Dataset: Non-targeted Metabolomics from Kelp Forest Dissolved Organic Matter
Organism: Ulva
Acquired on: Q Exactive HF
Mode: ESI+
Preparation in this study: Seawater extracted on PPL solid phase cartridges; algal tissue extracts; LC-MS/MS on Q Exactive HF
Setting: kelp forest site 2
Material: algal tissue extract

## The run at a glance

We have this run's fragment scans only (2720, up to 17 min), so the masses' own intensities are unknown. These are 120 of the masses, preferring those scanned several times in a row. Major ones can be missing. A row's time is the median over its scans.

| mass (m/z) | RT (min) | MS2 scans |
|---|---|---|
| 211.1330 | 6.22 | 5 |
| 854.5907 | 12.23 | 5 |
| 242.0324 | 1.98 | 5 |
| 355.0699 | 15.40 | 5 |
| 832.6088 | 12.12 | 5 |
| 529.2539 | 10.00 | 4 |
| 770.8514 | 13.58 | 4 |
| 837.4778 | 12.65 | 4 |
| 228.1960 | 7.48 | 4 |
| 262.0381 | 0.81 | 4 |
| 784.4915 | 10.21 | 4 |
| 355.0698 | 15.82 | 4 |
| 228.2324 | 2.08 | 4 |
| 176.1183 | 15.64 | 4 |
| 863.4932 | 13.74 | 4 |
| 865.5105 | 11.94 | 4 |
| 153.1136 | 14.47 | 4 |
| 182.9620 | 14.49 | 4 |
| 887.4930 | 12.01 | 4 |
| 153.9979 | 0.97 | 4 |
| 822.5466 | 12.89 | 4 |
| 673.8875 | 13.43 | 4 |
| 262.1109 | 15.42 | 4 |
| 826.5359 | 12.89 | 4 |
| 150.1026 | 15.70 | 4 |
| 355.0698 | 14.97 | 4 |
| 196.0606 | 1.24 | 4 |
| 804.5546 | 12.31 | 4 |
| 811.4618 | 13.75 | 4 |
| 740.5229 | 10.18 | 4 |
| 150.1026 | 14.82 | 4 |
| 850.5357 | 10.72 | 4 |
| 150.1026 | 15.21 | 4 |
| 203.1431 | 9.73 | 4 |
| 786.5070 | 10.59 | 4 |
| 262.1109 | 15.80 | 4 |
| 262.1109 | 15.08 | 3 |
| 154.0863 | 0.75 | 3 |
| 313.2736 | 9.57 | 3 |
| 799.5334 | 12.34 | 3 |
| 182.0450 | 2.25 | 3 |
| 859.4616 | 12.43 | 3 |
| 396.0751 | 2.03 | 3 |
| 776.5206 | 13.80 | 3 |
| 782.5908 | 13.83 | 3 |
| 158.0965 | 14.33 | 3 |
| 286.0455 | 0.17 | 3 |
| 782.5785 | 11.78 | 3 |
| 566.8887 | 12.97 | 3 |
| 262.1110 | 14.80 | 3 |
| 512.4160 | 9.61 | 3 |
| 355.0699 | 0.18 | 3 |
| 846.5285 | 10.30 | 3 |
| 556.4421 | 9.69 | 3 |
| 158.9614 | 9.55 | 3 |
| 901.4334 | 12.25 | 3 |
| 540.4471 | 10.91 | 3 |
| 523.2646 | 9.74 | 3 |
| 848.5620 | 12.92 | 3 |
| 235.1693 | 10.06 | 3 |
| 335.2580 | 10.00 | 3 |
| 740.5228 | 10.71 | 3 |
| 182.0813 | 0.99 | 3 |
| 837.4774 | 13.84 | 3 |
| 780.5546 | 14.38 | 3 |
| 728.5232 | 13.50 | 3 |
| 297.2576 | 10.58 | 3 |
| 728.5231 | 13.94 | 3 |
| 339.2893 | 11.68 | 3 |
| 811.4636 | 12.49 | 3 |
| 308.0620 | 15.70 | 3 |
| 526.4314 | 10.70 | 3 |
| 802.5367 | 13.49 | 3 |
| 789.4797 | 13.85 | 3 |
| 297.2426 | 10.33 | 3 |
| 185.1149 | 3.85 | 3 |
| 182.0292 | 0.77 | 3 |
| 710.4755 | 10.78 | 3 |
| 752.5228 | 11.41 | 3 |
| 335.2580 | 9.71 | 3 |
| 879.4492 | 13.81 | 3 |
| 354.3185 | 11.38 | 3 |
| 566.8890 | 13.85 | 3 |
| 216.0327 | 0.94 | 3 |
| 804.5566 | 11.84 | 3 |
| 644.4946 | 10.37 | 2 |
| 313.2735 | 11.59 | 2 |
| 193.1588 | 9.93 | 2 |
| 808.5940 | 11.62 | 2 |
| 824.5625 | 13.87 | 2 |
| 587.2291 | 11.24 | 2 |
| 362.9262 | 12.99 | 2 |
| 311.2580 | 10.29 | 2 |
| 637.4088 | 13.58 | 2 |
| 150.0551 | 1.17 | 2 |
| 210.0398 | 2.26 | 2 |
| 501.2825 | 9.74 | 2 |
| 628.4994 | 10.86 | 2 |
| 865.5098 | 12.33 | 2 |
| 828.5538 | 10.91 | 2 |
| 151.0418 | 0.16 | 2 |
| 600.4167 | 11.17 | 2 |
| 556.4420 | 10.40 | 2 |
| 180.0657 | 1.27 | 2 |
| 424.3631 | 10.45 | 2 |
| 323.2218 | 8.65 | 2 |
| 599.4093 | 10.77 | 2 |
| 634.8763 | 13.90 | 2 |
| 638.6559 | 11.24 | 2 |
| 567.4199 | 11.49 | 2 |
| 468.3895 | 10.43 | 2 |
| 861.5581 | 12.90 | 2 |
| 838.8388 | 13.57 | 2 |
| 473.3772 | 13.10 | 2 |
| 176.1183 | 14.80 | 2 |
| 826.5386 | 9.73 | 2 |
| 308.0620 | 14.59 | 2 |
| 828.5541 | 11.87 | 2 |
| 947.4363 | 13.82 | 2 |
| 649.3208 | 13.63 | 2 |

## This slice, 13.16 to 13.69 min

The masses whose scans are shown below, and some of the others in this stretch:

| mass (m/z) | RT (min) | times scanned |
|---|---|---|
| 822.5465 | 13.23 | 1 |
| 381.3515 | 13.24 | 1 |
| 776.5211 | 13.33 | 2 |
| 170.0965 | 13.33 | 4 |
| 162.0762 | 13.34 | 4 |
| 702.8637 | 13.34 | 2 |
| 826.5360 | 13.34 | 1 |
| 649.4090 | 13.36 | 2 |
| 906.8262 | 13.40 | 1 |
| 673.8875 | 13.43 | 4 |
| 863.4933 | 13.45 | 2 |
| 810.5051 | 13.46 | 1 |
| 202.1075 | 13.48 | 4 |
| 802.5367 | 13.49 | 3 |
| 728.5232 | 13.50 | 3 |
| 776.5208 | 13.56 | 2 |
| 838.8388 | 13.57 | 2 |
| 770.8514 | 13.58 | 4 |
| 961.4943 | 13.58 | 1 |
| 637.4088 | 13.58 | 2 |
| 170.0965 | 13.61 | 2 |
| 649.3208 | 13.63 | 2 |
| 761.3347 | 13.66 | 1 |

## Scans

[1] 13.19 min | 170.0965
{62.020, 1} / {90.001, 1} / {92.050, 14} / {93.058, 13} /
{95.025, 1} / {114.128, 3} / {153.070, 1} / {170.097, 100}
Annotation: Composition C12H12N+; not identified further. Confidence 1.00. Class: Benzene and substituted derivatives.
Peak assignments:
  92.050 = C6H6N+
  93.058 = C6H7N+•
  153.070 = C12H9+
  170.097 = C12H12N+ precursor

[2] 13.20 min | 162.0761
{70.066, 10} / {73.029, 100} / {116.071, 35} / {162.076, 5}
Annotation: Composition C6H12NO4+; not identified further. Confidence 0.99.
Peak assignments:
  70.066 = C4H8N+
  73.029 = C3H5O2+
  116.071 = C5H10NO2+
  162.076 = C6H12NO4+ precursor

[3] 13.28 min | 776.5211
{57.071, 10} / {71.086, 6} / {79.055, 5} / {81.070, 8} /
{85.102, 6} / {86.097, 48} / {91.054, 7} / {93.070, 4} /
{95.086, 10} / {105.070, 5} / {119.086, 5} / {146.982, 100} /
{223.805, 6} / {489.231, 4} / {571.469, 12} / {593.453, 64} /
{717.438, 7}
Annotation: C42H76NNaO8P+; most likely C42H76NO8P as [M+Na]+. No structure assigned. Confidence 0.98. Class: Glycerophospholipids.
Peak assignments:
  57.071 = C4H9+
  71.086 = C5H11+
  79.055 = C6H7+
  81.070 = C6H9+
  85.102 = C6H13+
  86.097 = C5H12N+
  91.054 = C7H7+
  93.070 = C7H9+
  95.086 = C7H11+
  105.070 = C8H9+
  119.086 = C9H11+
  146.982 = C2H5NaO4P+

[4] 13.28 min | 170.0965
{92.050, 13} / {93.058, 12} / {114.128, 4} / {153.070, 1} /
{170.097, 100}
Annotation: Composition C12H12N+; not identified further. Confidence 1.00. Class: Benzene and substituted derivatives.
Peak assignments:
  92.050 = C6H6N+
  93.058 = C6H7N+•
  153.070 = C12H9+
  170.097 = C12H12N+ precursor

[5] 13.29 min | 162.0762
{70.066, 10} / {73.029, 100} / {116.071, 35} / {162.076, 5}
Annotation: Composition C6H12NO4+; not identified further. Confidence 0.99.
Peak assignments:
  70.066 = C4H8N+
  73.029 = C3H5O2+
  116.071 = C5H10NO2+
  162.076 = C6H12NO4+ precursor

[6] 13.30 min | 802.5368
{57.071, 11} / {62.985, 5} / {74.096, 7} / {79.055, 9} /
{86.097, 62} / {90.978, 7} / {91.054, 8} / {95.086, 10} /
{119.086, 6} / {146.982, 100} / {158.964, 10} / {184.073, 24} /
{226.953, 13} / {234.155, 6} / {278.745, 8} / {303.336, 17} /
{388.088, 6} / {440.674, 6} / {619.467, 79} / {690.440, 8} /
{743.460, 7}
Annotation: C44H78NNaO8P+; most likely C44H78NO8P as [M+Na]+. No structure assigned. Confidence 0.86. Class: Glycerophospholipids.
Peak assignments:
  57.071 = C4H9+
  62.985 = C2NaO+
  74.096 = C4H12N+
  79.055 = C6H7+
  86.097 = C5H12N+
  91.054 = C7H7+
  95.086 = C7H11+
  119.086 = C9H11+
  146.982 = C2H5NaO4P+

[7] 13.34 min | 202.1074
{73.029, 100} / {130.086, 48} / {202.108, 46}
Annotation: Composition C9H16NO4+; not identified further. Confidence 0.99. Class: Carboxylic acids and derivatives.
Peak assignments:
  73.029 = C3H5O2+
  130.086 = C6H12NO2+
  202.108 = C9H16NO4+ precursor

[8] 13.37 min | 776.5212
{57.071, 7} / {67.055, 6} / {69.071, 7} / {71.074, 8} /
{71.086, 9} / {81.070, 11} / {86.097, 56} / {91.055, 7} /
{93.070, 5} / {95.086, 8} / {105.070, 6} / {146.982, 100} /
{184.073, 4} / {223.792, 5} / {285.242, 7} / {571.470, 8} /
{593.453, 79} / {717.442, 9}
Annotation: C42H76NNaO8P+; most likely C42H76NO8P as [M+Na]+. No structure assigned. Confidence 0.99. Class: Glycerophospholipids.
Peak assignments:
  57.071 = C4H9+
  67.055 = C5H7+
  69.071 = C5H9+
  71.086 = C5H11+
  81.070 = C6H9+
  86.097 = C5H12N+
  91.055 = C7H7+
  93.070 = C7H9+
  95.086 = C7H11+
  105.070 = C8H9+
  146.982 = C2H5NaO4P+
  571.470 = C35H64NaO4+

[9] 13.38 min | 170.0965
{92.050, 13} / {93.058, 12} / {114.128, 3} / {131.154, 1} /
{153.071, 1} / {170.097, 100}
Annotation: Composition C12H12N+; not identified further. Confidence 1.00. Class: Benzene and substituted derivatives.
Peak assignments:
  92.050 = C6H6N+
  93.058 = C6H7N+•
  153.071 = C12H9+
  170.097 = C12H12N+ precursor

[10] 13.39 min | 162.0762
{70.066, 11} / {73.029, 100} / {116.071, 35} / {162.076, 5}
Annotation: Composition C6H12NO4+; not identified further. Confidence 0.99.
Peak assignments:
  70.066 = C4H8N+
  73.029 = C3H5O2+
  116.071 = C5H10NO2+
  162.076 = C6H12NO4+ precursor

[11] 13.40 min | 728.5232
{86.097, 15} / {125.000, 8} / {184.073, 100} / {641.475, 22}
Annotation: phosphatidylcholine; PC 32:3; C40H74NO8P; [M+H]+. Only the total of carbons and double bonds is known.
Peak assignments:
  86.097 = C5H12N+
  125.000 = C2H6O4P+
  184.073 = C5H15NO4P+

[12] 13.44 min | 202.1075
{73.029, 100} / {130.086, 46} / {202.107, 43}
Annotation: Composition C9H16NO4+; not identified further. Confidence 0.99. Class: Carboxylic acids and derivatives.
Peak assignments:
  73.029 = C3H5O2+
  130.086 = C6H12NO2+
  202.107 = C9H16NO4+ precursor

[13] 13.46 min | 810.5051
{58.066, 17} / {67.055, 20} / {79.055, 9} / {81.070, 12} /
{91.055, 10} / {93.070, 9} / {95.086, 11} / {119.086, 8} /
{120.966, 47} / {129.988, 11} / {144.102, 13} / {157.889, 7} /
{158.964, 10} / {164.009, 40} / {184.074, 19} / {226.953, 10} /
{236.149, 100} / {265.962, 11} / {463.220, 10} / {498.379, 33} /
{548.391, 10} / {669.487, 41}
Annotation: Tentative composition C45H74NNaO8P+. Confidence 0.81. Class: Glycerophospholipids. A better scan would help confirm this.
Peak assignments:
  58.066 = C3H8N+
  67.055 = C5H7+
  79.055 = C6H7+
  81.070 = C6H9+
  91.055 = C7H7+
  93.070 = C7H9+
  95.086 = C7H11+
  119.086 = C9H11+
  144.102 = C7H14NO2+
  164.009 = C2H8NNaO4P+
  236.149 = C10H22NO5+
  669.487 = C43H66NaO4+

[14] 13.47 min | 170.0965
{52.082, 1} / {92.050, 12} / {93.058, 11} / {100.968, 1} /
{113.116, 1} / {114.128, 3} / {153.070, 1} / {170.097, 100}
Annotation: Composition C12H12N+; not identified further. Confidence 1.00. Class: Benzene and substituted derivatives.
Peak assignments:
  92.050 = C6H6N+
  93.058 = C6H7N+•
  153.070 = C12H9+
  170.097 = C12H12N+ precursor

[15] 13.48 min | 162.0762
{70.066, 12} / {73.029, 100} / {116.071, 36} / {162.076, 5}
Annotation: Composition C6H12NO4+; not identified further. Confidence 0.99.
Peak assignments:
  70.066 = C4H8N+
  73.029 = C3H5O2+
  116.071 = C5H10NO2+
  162.076 = C6H12NO4+ precursor

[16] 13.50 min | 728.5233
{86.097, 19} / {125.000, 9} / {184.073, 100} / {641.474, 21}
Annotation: Level 3: PC 32:3 | C40H74NO8P | [M+H]+.
Peak assignments:
  86.097 = C5H12N+
  125.000 = C2H6O4P+
  184.073 = C5H15NO4P+

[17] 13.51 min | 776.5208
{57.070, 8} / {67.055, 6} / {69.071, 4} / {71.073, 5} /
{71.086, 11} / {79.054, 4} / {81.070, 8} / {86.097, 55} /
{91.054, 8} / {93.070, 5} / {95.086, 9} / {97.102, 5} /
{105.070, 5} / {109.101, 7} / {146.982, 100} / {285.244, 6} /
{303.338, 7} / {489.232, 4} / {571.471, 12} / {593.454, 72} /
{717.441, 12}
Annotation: C42H76NNaO8P+; most likely C42H76NO8P as [M+Na]+. No structure assigned. Confidence 0.98. Class: Glycerophospholipids.
Peak assignments:
  57.070 = C4H9+
  67.055 = C5H7+
  69.071 = C5H9+
  71.086 = C5H11+
  79.054 = C6H7+
  81.070 = C6H9+
  86.097 = C5H12N+
  91.054 = C7H7+
  93.070 = C7H9+
  95.086 = C7H11+
  97.102 = C7H13+
  105.070 = C8H9+
  109.101 = C8H13+
  146.982 = C2H5NaO4P+
  285.244 = C17H33O3+
  571.471 = C35H64NaO4+

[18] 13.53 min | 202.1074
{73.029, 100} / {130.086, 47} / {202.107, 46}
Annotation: Composition C9H16NO4+; not identified further. Confidence 0.99. Class: Carboxylic acids and derivatives.
Peak assignments:
  73.029 = C3H5O2+
  130.086 = C6H12NO2+
  202.107 = C9H16NO4+ precursor

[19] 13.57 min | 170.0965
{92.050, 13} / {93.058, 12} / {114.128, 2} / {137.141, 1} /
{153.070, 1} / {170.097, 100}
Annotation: Composition C12H12N+; not identified further. Confidence 1.00. Class: Benzene and substituted derivatives.
Peak assignments:
  92.050 = C6H6N+
  93.058 = C6H7N+•
  153.070 = C12H9+
  170.097 = C12H12N+ precursor

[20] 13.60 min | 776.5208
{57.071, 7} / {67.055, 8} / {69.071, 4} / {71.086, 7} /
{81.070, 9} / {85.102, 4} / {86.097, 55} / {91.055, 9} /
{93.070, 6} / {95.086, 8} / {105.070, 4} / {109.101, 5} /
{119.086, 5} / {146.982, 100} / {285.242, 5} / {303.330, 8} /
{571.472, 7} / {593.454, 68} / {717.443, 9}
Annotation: C42H76NNaO8P+; most likely C42H76NO8P as [M+Na]+. No structure assigned. Confidence 0.99. Class: Glycerophospholipids.
Peak assignments:
  57.071 = C4H9+
  67.055 = C5H7+
  69.071 = C5H9+
  71.086 = C5H11+
  81.070 = C6H9+
  85.102 = C6H13+
  86.097 = C5H12N+
  91.055 = C7H7+
  93.070 = C7H9+
  95.086 = C7H11+
  105.070 = C8H9+
  109.101 = C8H13+
  119.086 = C9H11+
  146.982 = C2H5NaO4P+
  571.472 = C35H64NaO4+

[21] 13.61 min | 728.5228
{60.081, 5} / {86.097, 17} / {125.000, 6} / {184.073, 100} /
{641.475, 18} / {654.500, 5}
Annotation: Fragments are those of a phosphatidylcholine. Mass fits PC 32:3, C40H74NO8P, as [M+H]+. Only the total of carbons and double bonds is known.
Peak assignments:
  60.081 = C3H10N+
  86.097 = C5H12N+
  125.000 = C2H6O4P+
  184.073 = C5H15NO4P+

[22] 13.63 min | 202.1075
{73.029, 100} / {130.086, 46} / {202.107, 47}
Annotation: Composition C9H16NO4+; not identified further. Confidence 0.99. Class: Carboxylic acids and derivatives.
Peak assignments:
  73.029 = C3H5O2+
  130.086 = C6H12NO2+
  202.107 = C9H16NO4+ precursor

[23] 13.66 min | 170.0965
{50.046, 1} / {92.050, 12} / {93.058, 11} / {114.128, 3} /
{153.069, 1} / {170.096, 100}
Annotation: Composition C12H12N+; not identified further. Confidence 1.00. Class: Benzene and substituted derivatives.
Peak assignments:
  92.050 = C6H6N+
  93.058 = C6H7N+•
  170.096 = C12H12N+ precursor

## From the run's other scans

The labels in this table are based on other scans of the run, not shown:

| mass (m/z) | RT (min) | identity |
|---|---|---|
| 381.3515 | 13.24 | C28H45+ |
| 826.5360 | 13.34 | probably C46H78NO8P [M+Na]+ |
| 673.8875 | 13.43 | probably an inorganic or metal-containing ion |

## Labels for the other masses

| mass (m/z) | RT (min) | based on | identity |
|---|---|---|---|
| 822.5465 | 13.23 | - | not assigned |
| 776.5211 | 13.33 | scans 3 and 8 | probably C42H76NO8P [M+Na]+ |
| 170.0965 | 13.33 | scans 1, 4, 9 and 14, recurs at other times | C12H12N+ (perhaps background, or a peak's tail) |
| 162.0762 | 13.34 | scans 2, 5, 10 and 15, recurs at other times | C6H12NO4+ (perhaps background, or a peak's tail) |
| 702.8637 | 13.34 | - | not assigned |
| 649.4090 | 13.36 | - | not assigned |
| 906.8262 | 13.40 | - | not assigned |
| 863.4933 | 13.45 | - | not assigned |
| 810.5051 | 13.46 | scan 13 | tentatively C45H74NNaO8P+ |
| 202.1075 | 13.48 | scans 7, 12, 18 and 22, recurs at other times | C9H16NO4+ (perhaps background, or a peak's tail) |
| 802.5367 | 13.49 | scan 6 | probably C44H78NO8P [M+Na]+ |
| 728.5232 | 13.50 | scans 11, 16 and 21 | PC 32:3, C40H74NO8P [M+H]+ |
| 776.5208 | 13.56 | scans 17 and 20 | probably C42H76NO8P [M+Na]+ |
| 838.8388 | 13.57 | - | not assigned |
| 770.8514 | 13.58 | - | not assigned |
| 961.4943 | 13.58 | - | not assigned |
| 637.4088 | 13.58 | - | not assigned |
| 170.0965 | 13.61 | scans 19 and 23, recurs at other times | C12H12N+ (perhaps background, or a peak's tail) |
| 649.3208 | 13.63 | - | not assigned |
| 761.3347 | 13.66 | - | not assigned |